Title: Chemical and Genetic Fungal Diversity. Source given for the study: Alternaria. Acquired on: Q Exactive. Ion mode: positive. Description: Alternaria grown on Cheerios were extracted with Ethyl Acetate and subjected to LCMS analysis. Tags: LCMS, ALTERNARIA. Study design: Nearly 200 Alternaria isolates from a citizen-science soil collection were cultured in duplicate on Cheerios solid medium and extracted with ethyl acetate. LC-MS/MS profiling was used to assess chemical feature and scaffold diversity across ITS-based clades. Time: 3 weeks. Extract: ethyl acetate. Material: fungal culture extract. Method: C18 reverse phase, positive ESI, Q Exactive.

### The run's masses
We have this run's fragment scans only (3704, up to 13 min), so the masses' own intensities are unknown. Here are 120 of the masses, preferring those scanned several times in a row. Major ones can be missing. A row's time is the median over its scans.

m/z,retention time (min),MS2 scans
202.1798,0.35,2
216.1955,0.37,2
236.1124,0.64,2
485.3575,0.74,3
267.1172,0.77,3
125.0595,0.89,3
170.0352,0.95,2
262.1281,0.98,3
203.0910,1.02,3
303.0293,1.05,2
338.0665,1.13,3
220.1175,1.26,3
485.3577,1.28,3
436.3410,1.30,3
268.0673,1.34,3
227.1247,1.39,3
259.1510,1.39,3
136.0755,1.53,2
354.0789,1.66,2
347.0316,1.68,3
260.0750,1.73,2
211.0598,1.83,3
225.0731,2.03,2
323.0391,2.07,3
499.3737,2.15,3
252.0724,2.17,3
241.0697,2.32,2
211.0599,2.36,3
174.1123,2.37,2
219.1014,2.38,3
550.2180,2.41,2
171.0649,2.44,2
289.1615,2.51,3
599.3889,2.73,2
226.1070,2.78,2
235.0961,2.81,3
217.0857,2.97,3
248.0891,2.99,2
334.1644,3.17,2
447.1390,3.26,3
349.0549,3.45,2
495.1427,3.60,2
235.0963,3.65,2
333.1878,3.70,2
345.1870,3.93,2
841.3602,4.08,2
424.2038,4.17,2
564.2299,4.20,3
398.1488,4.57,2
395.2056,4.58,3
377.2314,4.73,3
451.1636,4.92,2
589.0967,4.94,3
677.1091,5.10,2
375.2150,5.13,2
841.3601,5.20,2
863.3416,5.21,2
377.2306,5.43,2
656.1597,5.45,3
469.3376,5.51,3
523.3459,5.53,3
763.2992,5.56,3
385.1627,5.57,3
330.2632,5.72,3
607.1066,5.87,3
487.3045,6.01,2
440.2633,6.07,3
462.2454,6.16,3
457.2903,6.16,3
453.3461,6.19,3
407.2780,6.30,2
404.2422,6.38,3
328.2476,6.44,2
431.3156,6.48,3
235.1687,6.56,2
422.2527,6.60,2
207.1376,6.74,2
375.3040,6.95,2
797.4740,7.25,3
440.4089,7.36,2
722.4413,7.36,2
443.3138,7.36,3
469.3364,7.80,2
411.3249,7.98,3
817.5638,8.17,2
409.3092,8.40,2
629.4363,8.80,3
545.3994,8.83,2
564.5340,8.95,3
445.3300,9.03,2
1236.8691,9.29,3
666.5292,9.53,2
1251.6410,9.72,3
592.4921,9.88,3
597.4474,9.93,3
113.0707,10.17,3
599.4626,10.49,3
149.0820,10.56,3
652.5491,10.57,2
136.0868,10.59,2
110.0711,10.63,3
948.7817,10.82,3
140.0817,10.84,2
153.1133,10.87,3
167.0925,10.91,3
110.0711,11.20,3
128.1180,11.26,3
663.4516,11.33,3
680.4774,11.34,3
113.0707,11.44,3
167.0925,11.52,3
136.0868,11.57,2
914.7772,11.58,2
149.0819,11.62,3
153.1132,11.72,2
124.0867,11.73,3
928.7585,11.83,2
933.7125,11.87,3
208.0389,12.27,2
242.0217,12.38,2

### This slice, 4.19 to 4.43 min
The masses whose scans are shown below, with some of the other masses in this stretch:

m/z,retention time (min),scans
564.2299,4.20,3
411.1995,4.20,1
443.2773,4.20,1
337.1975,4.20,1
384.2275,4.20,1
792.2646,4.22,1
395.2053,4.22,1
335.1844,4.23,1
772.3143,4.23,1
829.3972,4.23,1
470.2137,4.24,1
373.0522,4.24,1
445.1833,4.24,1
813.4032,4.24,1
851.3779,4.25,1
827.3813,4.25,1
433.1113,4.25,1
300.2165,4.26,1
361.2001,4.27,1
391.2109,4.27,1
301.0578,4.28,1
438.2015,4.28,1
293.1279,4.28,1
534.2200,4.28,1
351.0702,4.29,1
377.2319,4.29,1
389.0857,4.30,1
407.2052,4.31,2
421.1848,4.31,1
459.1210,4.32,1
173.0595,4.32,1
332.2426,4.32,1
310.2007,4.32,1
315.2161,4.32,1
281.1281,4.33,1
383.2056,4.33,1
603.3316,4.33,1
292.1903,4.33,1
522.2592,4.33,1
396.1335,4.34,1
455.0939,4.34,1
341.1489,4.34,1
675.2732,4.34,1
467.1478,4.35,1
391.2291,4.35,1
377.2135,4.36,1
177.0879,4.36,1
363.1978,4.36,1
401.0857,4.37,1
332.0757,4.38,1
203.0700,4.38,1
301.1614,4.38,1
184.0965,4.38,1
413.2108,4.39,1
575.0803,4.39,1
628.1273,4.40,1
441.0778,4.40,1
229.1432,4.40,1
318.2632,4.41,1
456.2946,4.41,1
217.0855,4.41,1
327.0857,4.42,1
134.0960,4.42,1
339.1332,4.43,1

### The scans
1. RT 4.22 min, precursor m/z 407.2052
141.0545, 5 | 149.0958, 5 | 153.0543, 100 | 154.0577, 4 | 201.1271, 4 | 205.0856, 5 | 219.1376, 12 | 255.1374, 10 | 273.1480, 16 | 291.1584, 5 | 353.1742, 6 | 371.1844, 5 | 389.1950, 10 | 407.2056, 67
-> Ion formula C22H31O7+; adduct and structure open. Confidence 0.97.
Annotated peaks:
141.0545 = C7H9O3+
149.0958 = C10H13O+
153.0543 = C8H9O3+
201.1271 = C14H17O+
205.0856 = C12H13O3+
219.1376 = C14H19O2+
255.1374 = C17H19O2+
273.1480 = C17H21O3+
291.1584 = C17H23O4+
353.1742 = C22H25O4+ (3 H2O lost)
371.1844 = C22H27O5+ (2 H2O lost)
389.1950 = C22H29O6+ (H2O lost)
407.2056 = precursor

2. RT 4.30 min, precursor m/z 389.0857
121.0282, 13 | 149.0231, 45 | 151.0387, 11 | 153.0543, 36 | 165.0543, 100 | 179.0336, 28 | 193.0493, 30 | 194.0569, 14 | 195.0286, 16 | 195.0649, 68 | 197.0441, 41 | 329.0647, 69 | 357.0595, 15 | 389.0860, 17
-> Ion formula C19H17O9+; adduct and structure open. Confidence 0.99.
Annotated peaks:
121.0282 = C7H5O2+
149.0231 = C8H5O3+
151.0387 = C8H7O3+
153.0543 = C8H9O3+
165.0543 = C9H9O3+
179.0336 = C9H7O4+
193.0493 = C10H9O4+
194.0569 = C10H10O4+•
195.0286 = C9H7O5+
195.0649 = C10H11O4+
197.0441 = C9H9O5+
329.0647 = C17H13O7+ (C2H4O2 lost)
357.0595 = C18H13O8+ (CH4O lost)
389.0860 = precursor

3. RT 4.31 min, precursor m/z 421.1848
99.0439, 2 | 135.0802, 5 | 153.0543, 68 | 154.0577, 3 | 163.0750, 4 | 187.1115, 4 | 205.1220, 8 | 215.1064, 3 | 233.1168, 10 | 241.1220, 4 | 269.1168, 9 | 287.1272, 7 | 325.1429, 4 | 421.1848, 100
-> Ion C22H29O8+, likely [M+H]+ of C22H28O8; structure open. Confidence 0.98.
Ranked candidates for C22H28O8 [M+H]+:
Emerone A, Cc1oc(=O)c2c(c1C)OC1(C)C(O)C(=O)C3(O)C(C)(C)C(=O)CC3(O)C(C)C1C2 8%
Aspertetranone C, Cc1oc(=O)c2c(c1C)OC1(C)C(C2)C(C)C2(O)CC(=O)C(C)(C)C(=O)C2(O)C1O 7%
none of these 85%
Annotated peaks:
135.0802 = C9H11O+
153.0543 = C8H9O3+
163.0750 = C10H11O2+
187.1115 = C13H15O+
205.1220 = C13H17O2+
215.1064 = C14H15O2+
233.1168 = C14H17O3+
241.1220 = C16H17O2+
269.1168 = C17H17O3+
287.1272 = C17H19O4+
325.1429 = C20H21O4+
421.1848 = precursor

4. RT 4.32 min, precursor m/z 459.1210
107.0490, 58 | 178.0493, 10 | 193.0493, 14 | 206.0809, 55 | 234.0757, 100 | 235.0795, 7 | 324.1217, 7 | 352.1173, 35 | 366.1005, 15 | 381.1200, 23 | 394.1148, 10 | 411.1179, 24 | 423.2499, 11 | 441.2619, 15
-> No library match. Tentative formulas, best first: C22H23N2O7S+ 0.66. The first would be C22H22N2O7S as [M+H]+. If C22H23N2O7S+: fragments: 411.1179 C21H19N2O7+, 366.1005 C17H20NO6S+, 352.1173 C20H18NO5+, 324.1217 C19H18NO4+, 234.0757 C12H12NO4+, 206.0809 C11H12NO3+, 193.0493 C10H9O4+, 178.0493 C9H8NO3+, 107.0490 C7H7O+. Neutral losses: CH4S to 411.1179.

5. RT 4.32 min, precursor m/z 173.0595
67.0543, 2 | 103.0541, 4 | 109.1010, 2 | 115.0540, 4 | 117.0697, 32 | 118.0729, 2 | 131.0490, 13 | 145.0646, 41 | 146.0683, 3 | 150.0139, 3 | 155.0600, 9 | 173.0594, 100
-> Ion formula C11H9O2+; adduct and structure open. Confidence 1.00.
Annotated peaks:
103.0541 = C8H7+ (C3H2O2 lost)
115.0540 = C9H7+ (C2H2O2 lost)
117.0697 = C9H9+ (C2O2 lost)
131.0490 = C9H7O+ (C2H2O lost)
145.0646 = C10H9O+ (CO lost)
173.0594 = precursor

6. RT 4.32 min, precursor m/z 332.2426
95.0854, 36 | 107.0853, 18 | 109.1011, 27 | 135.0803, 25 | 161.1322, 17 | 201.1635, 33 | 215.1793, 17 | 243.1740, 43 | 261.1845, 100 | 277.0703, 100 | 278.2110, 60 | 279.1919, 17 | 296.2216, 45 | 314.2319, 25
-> Ion C17H34NO5+, likely [M+H]+ of C17H33NO5; structure open. Confidence 0.95.
Annotated peaks:
95.0854 = C7H11+
107.0853 = C8H11+
109.1011 = C8H13+
135.0803 = C9H11O+
161.1322 = C12H17+
201.1635 = C15H21+
215.1793 = C16H23+
243.1740 = C17H23O+
261.1845 = C17H25O2+
278.2110 = C17H28NO2+ (3 H2O lost)
296.2216 = C17H30NO3+ (2 H2O lost)
314.2319 = C17H32NO4+ (H2O lost)

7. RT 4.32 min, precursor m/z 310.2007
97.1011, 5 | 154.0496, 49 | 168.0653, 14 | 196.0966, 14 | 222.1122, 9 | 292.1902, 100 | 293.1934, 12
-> Ion C17H28NO4+, likely [M+H]+ of C17H27NO4; structure open. Confidence 0.99.
Ranked candidates for C17H27NO4 [M+H]+:
COn1ccc(O)c(C2C(C)CC(C)CC(C)(O)C2C)c1=O 49%
CCC1C(c2c(O)ccn(O)c2=O)C(C)CC(C)CC1(C)O (in silico) 3%
none of these 48%
Annotated peaks:
97.1011 = C7H13+
154.0496 = C7H8NO3+
168.0653 = C8H10NO3+
196.0966 = C10H14NO3+
222.1122 = C12H16NO3+ (C5H12O lost)
292.1902 = C17H26NO3+ (H2O lost)

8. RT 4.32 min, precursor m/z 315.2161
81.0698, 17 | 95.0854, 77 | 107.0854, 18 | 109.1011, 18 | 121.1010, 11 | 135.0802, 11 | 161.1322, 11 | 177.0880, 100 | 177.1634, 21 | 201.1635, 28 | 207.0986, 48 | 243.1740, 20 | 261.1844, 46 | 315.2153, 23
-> Appears at about the same time as scan 6, and together they fit one molecule, C17H33NO5, as [M+H]+ there and [M+H-NH3]+ here. That would make the ion C17H31O5+.
Annotated peaks:
81.0698 = C6H9+
95.0854 = C7H11+
107.0854 = C8H11+
109.1011 = C8H13+
121.1010 = C9H13+
135.0802 = C9H11O+
161.1322 = C12H17+
177.1634 = C13H21+
201.1635 = C15H21+
243.1740 = C17H23O+
261.1844 = C17H25O2+ (3 H2O lost)
315.2153 = precursor

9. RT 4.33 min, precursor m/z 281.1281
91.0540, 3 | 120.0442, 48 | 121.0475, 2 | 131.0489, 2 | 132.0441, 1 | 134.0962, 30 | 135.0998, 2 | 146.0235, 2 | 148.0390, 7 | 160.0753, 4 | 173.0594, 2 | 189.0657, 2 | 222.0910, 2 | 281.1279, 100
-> Neutral formula C17H16N2O2 ([M+H]+); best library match cyclopeptine, SMILES CN1C(=O)c2ccccc2N=C(O)C1Cc1ccccc1. Belongs to Benzodiazepines.
Annotated peaks:
91.0540 = C7H7+ benzyl/tropylium
120.0442 = C7H6NO+
131.0489 = C9H7O+
132.0441 = C8H6NO+
134.0962 = C9H12N+
148.0390 = C8H6NO2+
160.0753 = C10H10NO+
189.0657 = C10H9N2O2+ (C7H8 lost)
222.0910 = C15H12NO+ (C2H5NO lost)
281.1279 = precursor

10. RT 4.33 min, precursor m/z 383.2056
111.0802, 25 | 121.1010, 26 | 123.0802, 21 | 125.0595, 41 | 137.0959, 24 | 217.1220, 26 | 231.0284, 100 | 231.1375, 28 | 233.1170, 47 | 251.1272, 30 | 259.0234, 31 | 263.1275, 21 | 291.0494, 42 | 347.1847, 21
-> Tentative composition C20H31O7+. Confidence 0.63.
Annotated peaks:
111.0802 = C7H11O+
121.1010 = C9H13+
123.0802 = C8H11O+
125.0595 = C7H9O2+
137.0959 = C9H13O+
217.1220 = C14H17O2+
231.1375 = C15H19O2+
233.1170 = C14H17O3+
251.1272 = C14H19O4+
263.1275 = C15H19O4+
347.1847 = C20H27O5+ (2 H2O lost)

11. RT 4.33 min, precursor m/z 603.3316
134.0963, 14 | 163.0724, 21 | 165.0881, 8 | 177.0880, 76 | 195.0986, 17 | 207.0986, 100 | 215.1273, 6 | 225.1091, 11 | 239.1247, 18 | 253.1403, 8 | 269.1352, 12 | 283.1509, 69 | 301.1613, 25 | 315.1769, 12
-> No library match. No formula scored well. Low-mass fragments fit 134.0963 C9H12N+.

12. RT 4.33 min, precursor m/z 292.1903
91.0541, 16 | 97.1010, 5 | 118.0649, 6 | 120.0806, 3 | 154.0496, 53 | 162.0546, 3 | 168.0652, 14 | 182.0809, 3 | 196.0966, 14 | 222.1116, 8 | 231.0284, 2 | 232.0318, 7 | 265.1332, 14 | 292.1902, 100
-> Comes out with scan 7, and the two masses fit one molecule, C17H27NO4, as [M+H]+ there and [M+H-H2O]+ here. That would make the ion C17H26NO3+.
Annotated peaks:
91.0541 = C7H7+
97.1010 = C7H13+
118.0649 = C8H8N+
120.0806 = C8H10N+
154.0496 = C7H8NO3+
162.0546 = C9H8NO2+
168.0652 = C8H10NO3+
182.0809 = C9H12NO3+
196.0966 = C10H14NO3+ (C7H12 lost)
222.1116 = C12H16NO3+ (C5H10 lost)
292.1902 = precursor

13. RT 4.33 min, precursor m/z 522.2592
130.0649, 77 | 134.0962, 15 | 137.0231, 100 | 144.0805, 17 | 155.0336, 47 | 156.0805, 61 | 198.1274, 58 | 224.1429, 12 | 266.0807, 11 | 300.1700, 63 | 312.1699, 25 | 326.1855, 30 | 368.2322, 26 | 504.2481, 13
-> Ion C29H36N3O6+, likely [M+H]+ of C29H35N3O6; structure open. Confidence 0.99.
Annotated peaks:
130.0649 = C9H8N+
134.0962 = C9H12N+
137.0231 = C7H5O3+
144.0805 = C10H10N+
155.0336 = C7H7O4+
156.0805 = C11H10N+
198.1274 = C14H16N+
224.1429 = C16H18N+
266.0807 = C16H12NO3+
300.1700 = C17H22N3O2+
312.1699 = C18H22N3O2+
326.1855 = C19H24N3O2+
368.2322 = C22H30N3O2+
504.2481 = C29H34N3O5+ (H2O lost)

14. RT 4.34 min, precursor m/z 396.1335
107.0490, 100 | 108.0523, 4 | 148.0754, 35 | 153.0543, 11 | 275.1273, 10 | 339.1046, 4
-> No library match. No formula scored well. Low-mass fragments fit 153.0543 C8H9O3+, 107.0490 C7H7O+.

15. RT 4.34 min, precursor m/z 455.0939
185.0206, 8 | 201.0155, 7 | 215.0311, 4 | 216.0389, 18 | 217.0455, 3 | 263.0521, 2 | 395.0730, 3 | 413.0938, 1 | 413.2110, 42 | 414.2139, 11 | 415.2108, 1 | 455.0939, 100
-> Tentative composition C21H20NaO10+.

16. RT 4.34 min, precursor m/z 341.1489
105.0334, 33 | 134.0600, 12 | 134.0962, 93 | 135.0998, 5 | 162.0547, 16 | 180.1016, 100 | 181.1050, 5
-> Ion C19H21N2O4+, likely [M+H]+ of C19H20N2O4; structure open. Confidence 1.00. Class: Carboxylic acids and derivatives.
Ranked candidates for C19H20N2O4 [M+H]+:
CN(C(=O)CNC(=O)c1ccccc1)C(Cc1ccccc1)C(=O)O (in silico) 20%
none of these 80%
Annotated peaks:
105.0334 = C7H5O+
134.0600 = C8H8NO+
134.0962 = C9H12N+
162.0547 = C9H8NO2+
180.1016 = C10H14NO2+

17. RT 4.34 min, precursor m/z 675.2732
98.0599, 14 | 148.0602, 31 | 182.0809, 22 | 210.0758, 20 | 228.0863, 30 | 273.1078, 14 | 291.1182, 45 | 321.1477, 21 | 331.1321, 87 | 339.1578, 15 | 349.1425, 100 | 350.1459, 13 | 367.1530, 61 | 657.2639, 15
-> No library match. Tentative formulas, best first: C33H43N2O13+ 0.10. Neutral losses: H2O to 657.2639. Low-mass fragments fit 148.0602 C5H10NO4+, 98.0599 C5H8NO+.

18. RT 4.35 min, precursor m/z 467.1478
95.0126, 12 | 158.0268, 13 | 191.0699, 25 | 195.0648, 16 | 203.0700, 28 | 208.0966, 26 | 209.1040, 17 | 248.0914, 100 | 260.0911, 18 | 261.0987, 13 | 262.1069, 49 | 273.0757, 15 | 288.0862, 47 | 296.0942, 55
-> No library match. Tentative formulas, best first: C21H27N2O8S+ 0.33. Low-mass fragments fit 95.0126 C5H3O2+.

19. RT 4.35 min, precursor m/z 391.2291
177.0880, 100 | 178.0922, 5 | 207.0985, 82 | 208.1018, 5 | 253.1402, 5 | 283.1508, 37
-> Putatively Hexa(methoxymethyl)melamine (C15H30N6O6, [M+H]+): COCN(COC)c1nc(N(COC)COC)nc(N(COC)COC)n1.
Annotated peaks:
177.0880 = C7H9N6+
207.0985 = C8H11N6O+

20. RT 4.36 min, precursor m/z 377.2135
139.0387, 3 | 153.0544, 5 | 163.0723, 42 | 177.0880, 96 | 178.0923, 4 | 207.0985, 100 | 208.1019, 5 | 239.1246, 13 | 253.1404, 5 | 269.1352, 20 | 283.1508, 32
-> [M+H]+ of C14H28N6O6; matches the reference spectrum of COCN(CO)c1nc(N(COC)COC)nc(N(COC)COC)n1.
Annotated peaks:
163.0723 = C6H7N6+
177.0880 = C7H9N6+
207.0985 = C8H11N6O+
283.1508 = C11H19N6O3+

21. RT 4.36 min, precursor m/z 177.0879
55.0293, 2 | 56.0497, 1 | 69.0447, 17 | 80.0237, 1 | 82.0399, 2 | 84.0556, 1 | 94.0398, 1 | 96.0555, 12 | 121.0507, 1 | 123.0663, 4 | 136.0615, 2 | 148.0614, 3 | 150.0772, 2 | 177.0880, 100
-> Ion C7H9N6+, likely [M+H]+ of C7H8N6; structure open. Confidence 0.75.
Annotated peaks:
55.0293 = C2H3N2+
56.0497 = C3H6N+
69.0447 = C3H5N2+
80.0237 = C3H2N3+ (C4H7N3 lost)
82.0399 = C3H4N3+ (C4H5N3 lost)
84.0556 = C3H6N3+ (C4H3N3 lost)
94.0398 = C4H4N3+ (C3H5N3 lost)
96.0555 = C4H6N3+ (C3H3N3 lost)
121.0507 = C5H5N4+ (C2H4N2 lost)
123.0663 = C5H7N4+ (C2H2N2 lost)
136.0615 = C5H6N5+ (C2H3N lost)
148.0614 = C6H6N5+ (CH3N lost)
150.0772 = C6H8N5+ (HCN lost)
177.0880 = precursor

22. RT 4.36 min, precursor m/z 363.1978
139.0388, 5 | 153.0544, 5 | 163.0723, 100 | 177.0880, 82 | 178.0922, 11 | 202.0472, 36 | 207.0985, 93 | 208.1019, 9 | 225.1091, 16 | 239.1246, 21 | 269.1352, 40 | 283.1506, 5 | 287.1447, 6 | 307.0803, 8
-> Ion C13H27N6O6+, likely [M+H]+ of C13H26N6O6; structure open. Confidence 0.92. Class: Organonitrogen compounds.
Ranked candidates for C13H26N6O6 [M+H]+:
COCN(CO)c1nc(N(CO)COC)nc(N(COC)COC)n1 46%
COCN(COC)c1nc(N(CO)CO)nc(N(COC)COC)n1 23%
none of these 31%
Annotated peaks:
139.0388 = C7H7O3+
153.0544 = C8H9O3+
163.0723 = C6H7N6+
177.0880 = C7H9N6+
202.0472 = C8H10O6+•
269.1352 = C10H17N6O3+
283.1506 = C11H19N6O3+

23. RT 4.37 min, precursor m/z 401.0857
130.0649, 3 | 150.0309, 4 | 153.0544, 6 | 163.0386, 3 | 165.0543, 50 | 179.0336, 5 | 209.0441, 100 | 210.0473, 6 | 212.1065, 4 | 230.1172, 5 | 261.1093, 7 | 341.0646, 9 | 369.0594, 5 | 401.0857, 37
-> Ion C20H17O9+, likely [M+H]+ of C20H16O9; structure open. Confidence 0.75.
Ranked candidates for C20H16O9 [M+H]+:
COC(=O)C1Oc2c(c(OC)cc3ccc(=O)oc23)OC1c1ccc(O)c(O)c1 21%
COC(=O)C1Oc2c(OC)cc3ccc(=O)oc3c2OC1c1ccc(O)c(O)c1 (in silico) 3%
none of these 76%
Annotated peaks:
153.0544 = C8H9O3+
165.0543 = C9H9O3+
179.0336 = C9H7O4+
209.0441 = C10H9O5+
341.0646 = C18H13O7+ (C2H4O2 lost)
369.0594 = C19H13O8+ (CH4O lost)
401.0857 = precursor

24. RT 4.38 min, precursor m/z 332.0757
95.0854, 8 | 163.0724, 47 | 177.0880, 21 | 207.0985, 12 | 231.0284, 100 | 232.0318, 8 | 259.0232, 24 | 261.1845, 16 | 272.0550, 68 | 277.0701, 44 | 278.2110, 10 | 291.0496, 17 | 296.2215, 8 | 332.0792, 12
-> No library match. No formula scored well. Neutral losses: C2H4O2 to 272.0550. Low-mass fragments fit 95.0854 C7H11+.

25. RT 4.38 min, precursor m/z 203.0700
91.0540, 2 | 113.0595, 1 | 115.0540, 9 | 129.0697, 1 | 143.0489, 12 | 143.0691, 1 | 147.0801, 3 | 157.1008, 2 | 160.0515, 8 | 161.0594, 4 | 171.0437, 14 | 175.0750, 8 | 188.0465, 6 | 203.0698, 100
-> Ion formula C12H11O3+; adduct and structure open. Confidence 1.00.
Annotated peaks:
91.0540 = C7H7+
115.0540 = C9H7+ (C3H4O3 lost)
129.0697 = C10H9+ (C2H2O3 lost)
143.0489 = C10H7O+ (C2H4O2 lost)
147.0801 = C10H11O+ (C2O2 lost)
160.0515 = C10H8O2+•
161.0594 = C10H9O2+ (C2H2O lost)
171.0437 = C11H7O2+ (CH4O lost)
175.0750 = C11H11O2+ (CO lost)
188.0465 = C11H8O3+•
203.0698 = precursor

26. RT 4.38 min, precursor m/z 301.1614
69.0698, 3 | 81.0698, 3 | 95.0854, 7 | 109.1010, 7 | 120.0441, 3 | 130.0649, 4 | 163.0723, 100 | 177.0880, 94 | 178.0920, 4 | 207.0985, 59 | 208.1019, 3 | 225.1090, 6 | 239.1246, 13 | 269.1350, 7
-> Ion C11H21N6O4+, likely [M+H]+ of C11H20N6O4; structure open. Confidence 0.88.
Ranked candidates:
COCNc1nc(N(CO)COC)nc(N(CO)COC)n1 as [M+H-H2O]+ 18%
COCNc1nc(NC(C)=O)nc(N(COC)COC)n1 as [M+H]+ 7%
COCN(CO)c1nc(NCO)nc(N(COC)COC)n1 as [M+H-H2O]+ 6%
COCNc1nc(N(C)COC)nc(N(C=O)COC)n1 as [M+H]+ 4%
none of these 65%
Annotated peaks:
95.0854 = C7H11+
163.0723 = C6H7N6+
207.0985 = C8H11N6O+
225.1090 = C8H13N6O2+ (C3H8O2 lost)
239.1246 = C9H15N6O2+ (C2H6O2 lost)
269.1350 = C10H17N6O3+ (CH4O lost)

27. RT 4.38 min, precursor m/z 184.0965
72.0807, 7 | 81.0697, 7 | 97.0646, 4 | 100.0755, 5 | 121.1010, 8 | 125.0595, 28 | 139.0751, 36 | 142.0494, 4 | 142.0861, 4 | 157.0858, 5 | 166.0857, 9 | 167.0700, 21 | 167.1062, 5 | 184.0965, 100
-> Ion C9H14NO3+, likely [M+H]+ of C9H13NO3; structure open. Confidence 0.92.
Ranked candidates for C9H13NO3 [M+H]+:
3-Aipta, CC(=O)C1=C(O)C(C(C)C)NC1=O 20%
none of these 80%
Annotated peaks:
72.0807 = C4H10N+
81.0697 = C6H9+
97.0646 = C6H9O+ (C3H5NO2 lost)
100.0755 = C5H10NO+ (C4H4O2 lost)
125.0595 = C7H9O2+ (C2H5NO lost)
139.0751 = C8H11O2+ (CH3NO lost)
142.0494 = C6H8NO3+ (C3H6 lost)
142.0861 = C7H12NO2+ (C2H2O lost)
157.0858 = C8H13O3+ (HCN lost)
166.0857 = C9H12NO2+ (H2O lost)
167.0700 = C9H11O3+ (NH3 lost)
184.0965 = precursor

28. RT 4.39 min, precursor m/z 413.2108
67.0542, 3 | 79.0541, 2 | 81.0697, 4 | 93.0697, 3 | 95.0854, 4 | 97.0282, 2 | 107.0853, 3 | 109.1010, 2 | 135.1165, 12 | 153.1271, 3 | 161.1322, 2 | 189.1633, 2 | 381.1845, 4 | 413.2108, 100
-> Comes out with scan 19, and the two masses fit one molecule, C15H30N6O6, as [M+H]+ there and [M+Na]+ here. Likely Hexa(methoxymethyl)melamine, COCN(COC)c1nc(N(COC)COC)nc(N(COC)COC)n1 or a close isomer (C15H30N6O6, [M+Na]+). This ion alone may not settle the call. Confidence 0.70.
Annotated peaks:
67.0542 = C5H7+
79.0541 = C6H7+
81.0697 = C6H9+
93.0697 = C7H9+
95.0854 = C7H11+
97.0282 = C5H5O2+
107.0853 = C8H11+
109.1010 = C8H13+
135.1165 = C10H15+
153.1271 = C10H17O+
381.1845 = C14H26N6NaO5+ (CH4O lost)
413.2108 = precursor

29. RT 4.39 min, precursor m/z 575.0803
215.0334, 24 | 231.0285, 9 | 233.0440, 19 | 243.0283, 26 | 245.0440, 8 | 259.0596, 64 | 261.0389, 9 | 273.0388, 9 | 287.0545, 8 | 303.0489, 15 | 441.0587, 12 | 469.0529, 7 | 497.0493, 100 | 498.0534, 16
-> Ion C29H19O13+, likely [M+H]+ of C29H18O13; structure open. Confidence 0.95.
Annotated peaks:
215.0334 = C12H7O4+
231.0285 = C12H7O5+
233.0440 = C12H9O5+
243.0283 = C13H7O5+
245.0440 = C13H9O5+
259.0596 = C14H11O5+
261.0389 = C13H9O6+
273.0388 = C14H9O6+
287.0545 = C15H11O6+
303.0489 = C15H11O7+
441.0587 = C25H13O8+

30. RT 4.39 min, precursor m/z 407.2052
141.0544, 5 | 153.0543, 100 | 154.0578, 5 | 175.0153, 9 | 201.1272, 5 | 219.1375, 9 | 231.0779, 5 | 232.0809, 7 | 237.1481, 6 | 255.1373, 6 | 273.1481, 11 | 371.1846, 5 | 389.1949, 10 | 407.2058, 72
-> Ion C22H31O7+, likely [M+H]+ of C22H30O7; structure open. Confidence 0.94.
Annotated peaks:
141.0544 = C7H9O3+
153.0543 = C8H9O3+
201.1272 = C14H17O+
219.1375 = C14H19O2+
237.1481 = C14H21O3+
255.1373 = C17H19O2+
273.1481 = C17H21O3+
371.1846 = C22H27O5+ (2 H2O lost)
389.1949 = C22H29O6+ (H2O lost)
407.2058 = precursor

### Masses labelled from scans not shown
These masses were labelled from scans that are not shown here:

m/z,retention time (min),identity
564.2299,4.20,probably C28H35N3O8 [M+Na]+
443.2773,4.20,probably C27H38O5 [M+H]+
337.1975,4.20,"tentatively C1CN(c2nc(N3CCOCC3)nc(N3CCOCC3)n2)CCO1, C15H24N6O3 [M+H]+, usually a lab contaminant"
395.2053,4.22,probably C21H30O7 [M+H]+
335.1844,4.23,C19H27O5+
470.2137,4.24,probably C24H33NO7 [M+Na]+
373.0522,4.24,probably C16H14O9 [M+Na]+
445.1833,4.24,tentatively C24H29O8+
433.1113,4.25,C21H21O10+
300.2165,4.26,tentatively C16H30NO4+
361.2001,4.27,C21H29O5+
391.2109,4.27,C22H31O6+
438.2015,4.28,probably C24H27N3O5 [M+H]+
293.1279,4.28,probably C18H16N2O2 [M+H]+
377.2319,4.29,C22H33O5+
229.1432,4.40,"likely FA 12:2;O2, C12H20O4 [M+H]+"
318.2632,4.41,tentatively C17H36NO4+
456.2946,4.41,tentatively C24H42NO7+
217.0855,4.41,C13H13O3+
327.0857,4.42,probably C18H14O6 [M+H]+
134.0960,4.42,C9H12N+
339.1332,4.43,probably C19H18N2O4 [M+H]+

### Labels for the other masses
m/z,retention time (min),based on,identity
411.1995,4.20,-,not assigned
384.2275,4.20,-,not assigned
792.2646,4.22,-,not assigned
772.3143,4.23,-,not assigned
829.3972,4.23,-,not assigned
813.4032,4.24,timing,probably [2M+H]+ of the molecule that gives 407.2052 (C22H30O7)
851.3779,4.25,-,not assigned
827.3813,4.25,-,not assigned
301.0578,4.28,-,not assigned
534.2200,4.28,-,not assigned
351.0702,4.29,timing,probably [M+H]+ of the molecule that gives 373.0522 (C16H14O9)
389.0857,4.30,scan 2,C19H17O9+
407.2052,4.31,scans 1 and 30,probably C22H30O7 [M+H]+
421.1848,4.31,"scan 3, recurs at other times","probably C22H28O8 [M+H]+ (perhaps background, or a peak's tail)"
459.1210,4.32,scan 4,not assigned
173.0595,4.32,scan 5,C11H9O2+
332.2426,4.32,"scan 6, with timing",probably [M+NH4]+ of the molecule that gives 315.2161 (C17H30O5)
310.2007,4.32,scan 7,probably C17H27NO4 [M+H]+
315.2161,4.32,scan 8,probably C17H30O5 [M+H]+
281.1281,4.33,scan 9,"putatively cyclopeptine, C17H16N2O2 [M+H]+"
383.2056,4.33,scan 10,tentatively C20H31O7+
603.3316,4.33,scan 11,not assigned
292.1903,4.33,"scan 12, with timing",probably [M+H-H2O]+ of the molecule that gives 310.2007 (C17H27NO4)
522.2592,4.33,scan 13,probably C29H35N3O6 [M+H]+
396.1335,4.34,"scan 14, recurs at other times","not assigned (perhaps background, or a peak's tail)"
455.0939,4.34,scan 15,tentatively C21H20NaO10+
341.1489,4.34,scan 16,probably C19H20N2O4 [M+H]+
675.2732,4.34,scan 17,not assigned
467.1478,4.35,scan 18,not assigned
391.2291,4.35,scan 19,"putatively Hexa(methoxymethyl)melamine, C15H30N6O6 [M+H]+, usually a lab contaminant"
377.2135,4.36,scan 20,"putatively COCN(CO)c1nc(N(COC)COC)nc(N(COC)COC)n1, C14H28N6O6 [M+H]+, usually a lab contaminant"
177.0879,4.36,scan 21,probably C7H8N6 [M+H]+
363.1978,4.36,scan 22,probably C13H26N6O6 [M+H]+
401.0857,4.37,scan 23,probably C20H16O9 [M+H]+
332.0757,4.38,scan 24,not assigned
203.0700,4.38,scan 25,C12H11O3+
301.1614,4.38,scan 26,probably C11H20N6O4 [M+H]+
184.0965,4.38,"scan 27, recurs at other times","probably C9H13NO3 [M+H]+ (perhaps background, or a peak's tail)"
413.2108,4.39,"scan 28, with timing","probably [M+Na]+ of the molecule that gives 391.2291 (putatively Hexa(methoxymethyl)melamine), usually a lab contaminant"
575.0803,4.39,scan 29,probably C29H18O13 [M+H]+
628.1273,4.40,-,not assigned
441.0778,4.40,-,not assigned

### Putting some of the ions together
- At 4.24 min, 2 masses probably come from one molecule, C16H14O9: 373.0522 [M+Na]+ and 351.0702 [M+H]+.
- At 4.31 min, 2 masses probably come from one molecule, C22H30O7: 407.2052 [M+H]+ and 813.4032 [2M+H]+.
- At 4.32 min, 2 masses probably come from one molecule, C17H27NO4: 310.2007 [M+H]+ and 292.1903 [M+H-H2O]+.
- At 4.32 min, 2 masses probably come from one molecule, C17H30O5: 315.2161 [M+H]+ and 332.2426 [M+NH4]+.
- At 4.35 min, 2 masses probably come from one molecule, putatively Hexa(methoxymethyl)melamine (C15H30N6O6), usually a lab contaminant: 391.2291 [M+H]+ and 413.2108 [M+Na]+.